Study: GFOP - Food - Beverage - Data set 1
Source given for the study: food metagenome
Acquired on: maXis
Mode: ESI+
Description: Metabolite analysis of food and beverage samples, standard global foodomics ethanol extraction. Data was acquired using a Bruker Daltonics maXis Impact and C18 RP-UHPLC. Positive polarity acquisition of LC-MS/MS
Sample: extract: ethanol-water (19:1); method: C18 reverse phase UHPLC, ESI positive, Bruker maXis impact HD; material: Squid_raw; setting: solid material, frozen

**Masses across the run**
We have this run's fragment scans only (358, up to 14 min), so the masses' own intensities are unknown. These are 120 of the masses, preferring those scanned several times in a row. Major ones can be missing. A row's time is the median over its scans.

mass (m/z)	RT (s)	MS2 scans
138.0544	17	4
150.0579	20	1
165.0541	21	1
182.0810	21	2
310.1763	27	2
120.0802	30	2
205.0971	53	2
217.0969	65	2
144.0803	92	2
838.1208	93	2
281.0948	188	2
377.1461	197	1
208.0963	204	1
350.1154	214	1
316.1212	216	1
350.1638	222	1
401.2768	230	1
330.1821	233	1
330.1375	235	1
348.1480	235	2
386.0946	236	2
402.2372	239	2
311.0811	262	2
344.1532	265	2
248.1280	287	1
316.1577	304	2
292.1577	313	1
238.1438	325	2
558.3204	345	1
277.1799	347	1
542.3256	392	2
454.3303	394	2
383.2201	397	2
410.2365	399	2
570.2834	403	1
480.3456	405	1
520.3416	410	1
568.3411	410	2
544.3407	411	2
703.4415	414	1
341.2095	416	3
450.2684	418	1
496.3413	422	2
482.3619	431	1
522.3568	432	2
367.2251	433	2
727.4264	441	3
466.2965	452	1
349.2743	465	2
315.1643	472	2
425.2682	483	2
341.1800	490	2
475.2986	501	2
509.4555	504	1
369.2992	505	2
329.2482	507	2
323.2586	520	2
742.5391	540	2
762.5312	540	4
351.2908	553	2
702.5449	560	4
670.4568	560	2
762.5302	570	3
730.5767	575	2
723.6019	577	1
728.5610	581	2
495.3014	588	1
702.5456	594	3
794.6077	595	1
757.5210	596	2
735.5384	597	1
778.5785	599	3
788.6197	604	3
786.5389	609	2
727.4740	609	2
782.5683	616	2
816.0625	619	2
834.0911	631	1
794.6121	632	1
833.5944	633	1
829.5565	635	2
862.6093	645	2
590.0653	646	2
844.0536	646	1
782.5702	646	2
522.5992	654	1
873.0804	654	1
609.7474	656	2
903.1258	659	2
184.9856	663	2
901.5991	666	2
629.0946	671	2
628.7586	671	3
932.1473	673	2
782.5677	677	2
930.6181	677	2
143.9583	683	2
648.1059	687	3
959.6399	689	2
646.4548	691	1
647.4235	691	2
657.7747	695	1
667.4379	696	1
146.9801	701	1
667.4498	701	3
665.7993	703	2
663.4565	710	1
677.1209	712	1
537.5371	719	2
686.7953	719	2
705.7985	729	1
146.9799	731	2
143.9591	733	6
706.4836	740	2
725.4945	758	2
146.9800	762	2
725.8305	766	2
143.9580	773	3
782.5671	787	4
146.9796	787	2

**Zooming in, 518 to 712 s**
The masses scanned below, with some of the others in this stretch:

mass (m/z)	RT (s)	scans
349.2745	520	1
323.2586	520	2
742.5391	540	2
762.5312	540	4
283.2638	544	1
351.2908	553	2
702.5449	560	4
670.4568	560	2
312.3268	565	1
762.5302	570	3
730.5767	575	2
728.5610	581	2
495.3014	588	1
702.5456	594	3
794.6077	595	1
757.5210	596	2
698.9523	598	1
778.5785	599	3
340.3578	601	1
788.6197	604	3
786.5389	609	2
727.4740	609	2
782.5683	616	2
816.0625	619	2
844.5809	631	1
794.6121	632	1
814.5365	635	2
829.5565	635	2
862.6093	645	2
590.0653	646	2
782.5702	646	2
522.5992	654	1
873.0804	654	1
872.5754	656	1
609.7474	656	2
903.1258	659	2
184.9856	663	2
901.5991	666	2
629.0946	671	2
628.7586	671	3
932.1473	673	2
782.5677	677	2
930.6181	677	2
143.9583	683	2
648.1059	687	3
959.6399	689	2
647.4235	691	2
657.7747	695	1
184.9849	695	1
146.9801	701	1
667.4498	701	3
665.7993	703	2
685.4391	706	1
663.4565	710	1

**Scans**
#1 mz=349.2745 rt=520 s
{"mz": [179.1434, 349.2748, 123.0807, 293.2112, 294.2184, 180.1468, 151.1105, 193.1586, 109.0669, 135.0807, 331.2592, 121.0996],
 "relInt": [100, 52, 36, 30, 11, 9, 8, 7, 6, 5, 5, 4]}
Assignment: [M+H]+ of C22H36O3; a weak lead is 12,15-Epoxy-13,14-dimethyleicosa-10,12,14-trienoic acid, CCCCCc1oc(C=CCCCCCCCCC(=O)O)c(C)c1C or something close to it.
Annotated peaks:
- 123.0807 C8H11O+
- 135.0807 C9H11O+
- 151.1105 C10H15O+
- 179.1434 C12H19O+
- 193.1586 C13H21O+
- 293.2112 C18H29O3+ (C4H8 lost)
- 294.2184 C18H30O3+•
- 349.2748 C22H37O3+ (precursor)
Candidates for C22H36O3 [M+H]+, with the chance of each:
- 31% 12,15-Epoxy-13,14-dimethyleicosa-10,12,14-trienoic acid, CCCCCc1oc(C=CCCCCCCCCC(=O)O)c(C)c1C
- 4% 10-(4-octylfuran-3-yl)dec-8-enoic acid, CCCCCCCCc1cocc1CC=CCCCCCCC(=O)O
- 65% none of these

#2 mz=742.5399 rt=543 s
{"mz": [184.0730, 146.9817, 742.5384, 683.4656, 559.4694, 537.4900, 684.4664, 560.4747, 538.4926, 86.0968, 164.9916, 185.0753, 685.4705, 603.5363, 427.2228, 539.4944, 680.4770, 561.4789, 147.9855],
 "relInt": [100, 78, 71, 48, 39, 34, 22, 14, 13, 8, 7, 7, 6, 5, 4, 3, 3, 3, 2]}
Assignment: Ion formula probably C39H78NNaO8P+. Likely class: Glycerophospholipids.
Annotated peaks:
- 86.0968 C5H12N+
- 146.9817 C2H5NaO4P+
- 164.9916 C2H7NaO5P+
- 427.2228 C20H37NaO6P+
- 742.5384 C39H78NNaO8P+ (precursor)

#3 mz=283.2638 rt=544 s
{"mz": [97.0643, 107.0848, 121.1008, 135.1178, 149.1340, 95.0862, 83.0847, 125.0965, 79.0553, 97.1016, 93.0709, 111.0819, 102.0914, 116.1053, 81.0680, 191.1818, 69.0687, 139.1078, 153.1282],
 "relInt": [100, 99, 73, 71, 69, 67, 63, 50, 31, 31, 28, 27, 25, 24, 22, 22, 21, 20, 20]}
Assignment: C18H35O2+; most likely C18H34O2 as [M+H]+. No structure assigned.
Annotated peaks:
- 69.0687 C5H9+
- 83.0847 C6H11+
- 95.0862 C7H11+
- 97.0643 C6H9O+
- 97.1016 C7H13+
- 107.0848 C8H11+
- 121.1008 C9H13+
- 125.0965 C8H13O+

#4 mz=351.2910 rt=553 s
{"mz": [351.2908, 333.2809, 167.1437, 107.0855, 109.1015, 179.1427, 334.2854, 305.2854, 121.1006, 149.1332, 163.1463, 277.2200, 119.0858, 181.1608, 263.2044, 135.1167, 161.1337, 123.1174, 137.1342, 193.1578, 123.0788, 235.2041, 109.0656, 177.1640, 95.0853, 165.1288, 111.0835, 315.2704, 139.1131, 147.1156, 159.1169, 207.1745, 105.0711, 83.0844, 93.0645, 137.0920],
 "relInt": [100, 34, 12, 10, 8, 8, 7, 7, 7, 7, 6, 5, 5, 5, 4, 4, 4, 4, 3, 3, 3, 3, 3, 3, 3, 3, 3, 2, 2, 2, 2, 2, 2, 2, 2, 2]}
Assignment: Composition C22H39O3+; not identified further.

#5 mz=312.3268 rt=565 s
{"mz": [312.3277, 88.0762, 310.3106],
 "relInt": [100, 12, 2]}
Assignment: C20H42NO+; most likely C20H41NO as [M+H]+. No structure assigned.
Annotated peaks:
- 88.0762 C4H10NO+
- 312.3277 C20H42NO+ (precursor)
Candidates for C20H41NO [M+H]+, with the chance of each:
- 20% 4-hexadecylmorpholine, CCCCCCCCCCCCCCCCN1CCOCC1
- 80% none of these

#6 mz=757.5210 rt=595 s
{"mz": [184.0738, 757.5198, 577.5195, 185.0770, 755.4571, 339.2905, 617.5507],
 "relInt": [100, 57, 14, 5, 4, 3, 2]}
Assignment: Ion formula probably C41H75NO9P+. What was isolated is the M+1 isotope of that ion.

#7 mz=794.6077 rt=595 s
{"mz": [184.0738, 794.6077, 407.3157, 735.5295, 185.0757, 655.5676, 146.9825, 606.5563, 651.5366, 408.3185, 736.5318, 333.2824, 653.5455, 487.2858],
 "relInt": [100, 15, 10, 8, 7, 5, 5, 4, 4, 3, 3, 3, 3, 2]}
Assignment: Tentatively the lipid PC O-38:5 (C46H84NO7P, [M+H]+). This scan alone may not settle the call.
Annotated peaks:
- 184.0738 C5H15NO4P+
- 407.3157 C25H43O4+
- 655.5676 C43H75O4+
- 735.5295 C43H76O7P+ (C3H9N lost)
- 794.6077 C46H85NO7P+ (precursor)

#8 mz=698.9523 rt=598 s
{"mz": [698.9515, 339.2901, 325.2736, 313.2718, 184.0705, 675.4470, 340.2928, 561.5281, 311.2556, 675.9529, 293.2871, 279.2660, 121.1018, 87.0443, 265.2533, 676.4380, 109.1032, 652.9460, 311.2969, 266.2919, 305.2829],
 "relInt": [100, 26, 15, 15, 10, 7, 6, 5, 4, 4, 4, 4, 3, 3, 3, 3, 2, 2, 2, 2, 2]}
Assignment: Small ions: 121.1018 C9H13+, 87.0443 C4H7O2+. No formula scored well. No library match.

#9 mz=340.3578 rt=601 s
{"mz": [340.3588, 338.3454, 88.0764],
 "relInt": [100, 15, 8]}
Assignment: Composition C22H46NO+; not identified further. This scan alone may not settle the call.

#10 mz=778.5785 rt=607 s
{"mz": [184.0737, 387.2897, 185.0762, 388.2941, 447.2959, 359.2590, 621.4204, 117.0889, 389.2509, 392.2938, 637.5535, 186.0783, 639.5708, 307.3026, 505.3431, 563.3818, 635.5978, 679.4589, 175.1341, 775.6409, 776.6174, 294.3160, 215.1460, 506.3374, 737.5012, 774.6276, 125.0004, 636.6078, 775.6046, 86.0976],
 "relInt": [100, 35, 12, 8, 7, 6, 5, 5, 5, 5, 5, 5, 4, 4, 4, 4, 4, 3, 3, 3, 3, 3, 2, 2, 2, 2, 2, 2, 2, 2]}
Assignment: Ion formula probably C45H81NO7P+.
Annotated peaks:
- 184.0737 C5H15NO4P+
- 359.2590 C23H35O3+
- 387.2897 C25H39O3+
- 637.5535 C43H73O3+
- 639.5708 C43H75O3+

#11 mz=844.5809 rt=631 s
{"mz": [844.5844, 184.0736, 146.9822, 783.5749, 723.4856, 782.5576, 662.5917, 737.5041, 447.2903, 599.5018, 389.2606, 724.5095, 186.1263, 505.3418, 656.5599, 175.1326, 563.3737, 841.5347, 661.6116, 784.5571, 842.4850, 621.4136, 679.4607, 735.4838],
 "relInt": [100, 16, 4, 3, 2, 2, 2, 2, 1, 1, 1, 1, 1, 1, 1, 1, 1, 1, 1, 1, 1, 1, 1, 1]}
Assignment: Ion formula probably C49H83NO8P+. This scan alone may not settle the call.
Annotated peaks:
- 175.1326 C9H19O3+
- 184.0736 C5H15NO4P+
- 186.1263 C13H16N+
- 447.2903 C30H39O3+
- 505.3418 C30H50O4P+
- 563.3737 C36H51O5+
- 599.5018 C39H67O4+
- 656.5599 C42H74NO4+
- 784.5571 C47H79NO6P+ (C2H4O2 lost)
- 844.5844 C49H83NO8P+ (precursor)

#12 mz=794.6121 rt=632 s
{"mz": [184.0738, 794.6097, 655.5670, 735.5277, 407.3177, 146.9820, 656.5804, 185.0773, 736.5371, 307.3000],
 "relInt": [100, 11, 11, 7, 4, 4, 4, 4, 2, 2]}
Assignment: Probably PC O-38:5, C46H84NO7P, as [M+H]+.
Annotated peaks:
- 184.0738 C5H15NO4P+
- 655.5670 C43H75O4+
- 735.5277 C43H76O7P+ (C3H9N lost)
- 794.6097 C46H85NO7P+ (precursor)

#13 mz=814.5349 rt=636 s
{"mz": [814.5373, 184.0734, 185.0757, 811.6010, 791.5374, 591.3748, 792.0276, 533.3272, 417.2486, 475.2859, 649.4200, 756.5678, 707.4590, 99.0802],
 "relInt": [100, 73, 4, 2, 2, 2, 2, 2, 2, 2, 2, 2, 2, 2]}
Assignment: Ion formula probably C47H77NO8P+. This scan alone may not settle the call.
Annotated peaks:
- 184.0734 C5H15NO4P+
- 814.5373 C47H77NO8P+ (precursor)

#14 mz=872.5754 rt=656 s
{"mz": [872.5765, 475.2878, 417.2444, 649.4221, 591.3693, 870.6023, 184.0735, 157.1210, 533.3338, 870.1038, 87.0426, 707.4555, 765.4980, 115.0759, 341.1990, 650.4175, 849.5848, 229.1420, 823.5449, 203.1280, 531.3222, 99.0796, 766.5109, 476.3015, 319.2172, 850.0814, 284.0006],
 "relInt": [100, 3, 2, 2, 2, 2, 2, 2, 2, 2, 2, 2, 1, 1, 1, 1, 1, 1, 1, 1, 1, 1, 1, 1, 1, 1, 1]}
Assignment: Ion formula probably C50H83NO9P+. This scan alone may not settle the call.
Annotated peaks:
- 99.0796 C6H11O+
- 115.0759 C6H11O2+
- 157.1210 C9H17O2+
- 184.0735 C5H15NO4P+
- 203.1280 C10H19O4+
- 229.1420 C12H21O4+
- 341.1990 C21H27NO3+•
- 476.3015 C27H42NO6+
- 531.3222 C31H48O5P+
- 591.3693 C37H51O6+
- 649.4221 C37H62O7P+
- 650.4175 C36H61NO7P+
- 823.5449 C49H78NO7P+•
- 872.5765 C50H83NO9P+ (precursor)

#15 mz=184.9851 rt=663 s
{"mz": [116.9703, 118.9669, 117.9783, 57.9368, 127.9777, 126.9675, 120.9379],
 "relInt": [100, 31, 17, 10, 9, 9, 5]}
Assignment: Reads as inorganic or metal-containing ion.

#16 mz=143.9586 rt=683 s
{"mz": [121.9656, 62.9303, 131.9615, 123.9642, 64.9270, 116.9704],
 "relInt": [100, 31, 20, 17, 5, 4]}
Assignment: Reads as inorganic or metal-containing ion.

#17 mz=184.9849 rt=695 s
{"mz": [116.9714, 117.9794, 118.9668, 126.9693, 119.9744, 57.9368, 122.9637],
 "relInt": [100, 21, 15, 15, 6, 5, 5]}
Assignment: Reads as inorganic or metal-containing ion.

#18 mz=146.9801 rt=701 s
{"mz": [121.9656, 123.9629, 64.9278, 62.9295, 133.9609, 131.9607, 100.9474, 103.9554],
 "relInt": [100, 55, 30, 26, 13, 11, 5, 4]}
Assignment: Reads as inorganic or metal-containing ion.

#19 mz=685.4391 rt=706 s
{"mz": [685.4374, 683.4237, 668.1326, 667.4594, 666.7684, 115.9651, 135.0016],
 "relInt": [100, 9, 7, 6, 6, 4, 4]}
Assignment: Ion formula probably C42H63NaO4P+. Another ion of the same compound would help confirm this.

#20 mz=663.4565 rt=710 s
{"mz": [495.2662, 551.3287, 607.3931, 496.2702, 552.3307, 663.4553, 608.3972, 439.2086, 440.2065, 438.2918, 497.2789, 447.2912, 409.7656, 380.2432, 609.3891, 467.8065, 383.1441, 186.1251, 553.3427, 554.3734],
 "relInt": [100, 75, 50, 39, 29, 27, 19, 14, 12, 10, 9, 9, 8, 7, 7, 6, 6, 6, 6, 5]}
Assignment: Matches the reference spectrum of Tris(2,4-di-tert-butylphenyl)phosphate. Formula C42H63O4P, ion [M+H]+, structure CC(C)(C)c1ccc(OP(=O)(Oc2ccc(C(C)(C)C)cc2C(C)(C)C)Oc2ccc(C(C)(C)C)cc2C(C)(C)C)c(C(C)(C)C)c1. Belongs to Organic phosphoric acids and derivatives.
Annotated peaks:
- 495.2662 C30H40O4P+
- 497.2789 C30H42O4P+
- 551.3287 C34H48O4P+
- 607.3931 C38H56O4P+ (C4H8 lost)
- 663.4553 C42H64O4P+ (precursor)

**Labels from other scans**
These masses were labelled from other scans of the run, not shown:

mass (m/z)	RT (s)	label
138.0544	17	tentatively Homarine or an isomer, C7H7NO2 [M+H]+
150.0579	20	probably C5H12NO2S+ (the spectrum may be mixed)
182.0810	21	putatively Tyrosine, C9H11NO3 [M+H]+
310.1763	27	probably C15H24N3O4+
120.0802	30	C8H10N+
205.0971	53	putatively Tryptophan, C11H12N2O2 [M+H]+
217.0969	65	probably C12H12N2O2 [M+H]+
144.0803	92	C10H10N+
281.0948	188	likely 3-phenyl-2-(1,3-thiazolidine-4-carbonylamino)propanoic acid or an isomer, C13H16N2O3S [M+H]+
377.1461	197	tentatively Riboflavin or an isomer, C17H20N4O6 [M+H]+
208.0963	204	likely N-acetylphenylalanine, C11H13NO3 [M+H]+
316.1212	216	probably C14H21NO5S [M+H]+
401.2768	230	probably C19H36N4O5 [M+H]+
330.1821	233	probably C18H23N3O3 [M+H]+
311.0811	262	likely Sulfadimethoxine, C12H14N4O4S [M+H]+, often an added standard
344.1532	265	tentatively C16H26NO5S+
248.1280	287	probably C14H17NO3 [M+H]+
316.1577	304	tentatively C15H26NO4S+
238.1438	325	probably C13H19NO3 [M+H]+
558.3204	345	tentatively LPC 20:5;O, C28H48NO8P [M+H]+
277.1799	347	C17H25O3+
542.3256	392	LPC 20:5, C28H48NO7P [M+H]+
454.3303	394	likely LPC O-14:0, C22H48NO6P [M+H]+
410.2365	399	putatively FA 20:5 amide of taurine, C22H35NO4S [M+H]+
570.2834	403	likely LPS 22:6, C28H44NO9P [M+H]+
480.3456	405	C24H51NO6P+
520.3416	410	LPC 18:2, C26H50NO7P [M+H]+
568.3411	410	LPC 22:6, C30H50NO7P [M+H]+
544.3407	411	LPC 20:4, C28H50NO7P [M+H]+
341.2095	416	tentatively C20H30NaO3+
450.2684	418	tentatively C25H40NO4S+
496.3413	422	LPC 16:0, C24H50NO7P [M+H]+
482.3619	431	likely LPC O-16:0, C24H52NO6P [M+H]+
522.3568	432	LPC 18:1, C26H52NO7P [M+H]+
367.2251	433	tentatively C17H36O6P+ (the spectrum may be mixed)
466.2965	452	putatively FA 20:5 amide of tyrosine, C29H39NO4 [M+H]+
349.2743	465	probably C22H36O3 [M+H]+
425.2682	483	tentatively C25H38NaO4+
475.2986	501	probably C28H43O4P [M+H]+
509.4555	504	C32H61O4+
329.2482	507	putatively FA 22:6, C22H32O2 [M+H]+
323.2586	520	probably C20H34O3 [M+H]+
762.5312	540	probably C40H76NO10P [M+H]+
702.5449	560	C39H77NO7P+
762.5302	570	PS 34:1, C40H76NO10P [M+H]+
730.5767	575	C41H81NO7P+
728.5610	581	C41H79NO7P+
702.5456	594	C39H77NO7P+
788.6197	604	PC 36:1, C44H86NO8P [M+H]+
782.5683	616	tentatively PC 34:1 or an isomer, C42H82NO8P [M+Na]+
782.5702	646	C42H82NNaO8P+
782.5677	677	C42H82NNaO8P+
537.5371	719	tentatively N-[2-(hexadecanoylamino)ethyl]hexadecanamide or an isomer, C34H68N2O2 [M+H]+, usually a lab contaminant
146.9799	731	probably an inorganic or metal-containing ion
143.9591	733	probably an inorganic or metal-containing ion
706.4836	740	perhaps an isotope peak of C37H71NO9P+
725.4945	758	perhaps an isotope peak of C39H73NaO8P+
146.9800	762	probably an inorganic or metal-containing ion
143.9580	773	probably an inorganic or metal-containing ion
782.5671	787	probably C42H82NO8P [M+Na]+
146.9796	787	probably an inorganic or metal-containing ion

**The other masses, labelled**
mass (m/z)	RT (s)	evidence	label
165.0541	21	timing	probably [M+H-NH3]+ of the molecule that gives 182.0810 (putatively Tyrosine)
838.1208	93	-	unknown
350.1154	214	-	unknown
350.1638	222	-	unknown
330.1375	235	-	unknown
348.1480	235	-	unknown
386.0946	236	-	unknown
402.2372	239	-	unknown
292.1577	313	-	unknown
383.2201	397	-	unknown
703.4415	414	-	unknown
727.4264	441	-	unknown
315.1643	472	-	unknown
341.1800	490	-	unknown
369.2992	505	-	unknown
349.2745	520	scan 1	tentatively 12,15-Epoxy-13,14-dimethyleicosa-10,12,14-trienoic acid or an isomer, C22H36O3 [M+H]+
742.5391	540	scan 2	tentatively C39H78NNaO8P+
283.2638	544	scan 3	probably C18H34O2 [M+H]+
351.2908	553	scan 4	probably C22H39O3+
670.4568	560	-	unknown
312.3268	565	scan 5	probably C20H41NO [M+H]+
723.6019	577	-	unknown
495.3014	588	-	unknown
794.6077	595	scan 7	tentatively PC O-38:5, C46H84NO7P [M+H]+
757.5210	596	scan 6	perhaps an isotope peak of C41H75NO9P+
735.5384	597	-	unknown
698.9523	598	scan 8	unknown
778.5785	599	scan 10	tentatively C45H81NO7P+
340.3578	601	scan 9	probably C22H46NO+
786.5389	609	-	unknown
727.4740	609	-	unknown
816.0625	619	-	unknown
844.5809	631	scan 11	tentatively C49H83NO8P+
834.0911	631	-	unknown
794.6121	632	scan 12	likely PC O-38:5, C46H84NO7P [M+H]+
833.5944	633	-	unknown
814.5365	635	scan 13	tentatively C47H77NO8P+
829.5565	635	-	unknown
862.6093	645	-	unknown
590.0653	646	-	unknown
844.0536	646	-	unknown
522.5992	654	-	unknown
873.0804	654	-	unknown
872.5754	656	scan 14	tentatively C50H83NO9P+
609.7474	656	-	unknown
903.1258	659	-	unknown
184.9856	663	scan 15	probably an inorganic or metal-containing ion
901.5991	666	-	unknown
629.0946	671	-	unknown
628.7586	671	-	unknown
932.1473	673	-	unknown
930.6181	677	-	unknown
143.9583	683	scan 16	probably an inorganic or metal-containing ion
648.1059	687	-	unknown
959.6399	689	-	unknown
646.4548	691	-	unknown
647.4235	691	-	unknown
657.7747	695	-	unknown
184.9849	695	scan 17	probably an inorganic or metal-containing ion
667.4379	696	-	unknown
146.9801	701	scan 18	probably an inorganic or metal-containing ion
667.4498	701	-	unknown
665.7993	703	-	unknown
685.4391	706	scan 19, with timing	probably [M+Na]+ of the molecule that gives 663.4565 (putatively Tris(2,4-di-tert-butylphenyl)phosphate), usually a lab contaminant
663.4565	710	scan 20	putatively Tris(2,4-di-tert-butylphenyl)phosphate, C42H63O4P [M+H]+, usually a lab contaminant
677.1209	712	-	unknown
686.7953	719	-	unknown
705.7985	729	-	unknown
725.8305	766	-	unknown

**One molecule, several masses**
- At 21 s, 2 masses probably come from one molecule, putatively Tyrosine (C9H11NO3): 182.0810 [M+H]+ and 165.0541 [M+H-NH3]+.
- At 710 s, 2 masses probably come from one molecule, putatively Tris(2,4-di-tert-butylphenyl)phosphate (C42H63O4P), usually a lab contaminant: 663.4565 [M+H]+ and 685.4391 [M+Na]+.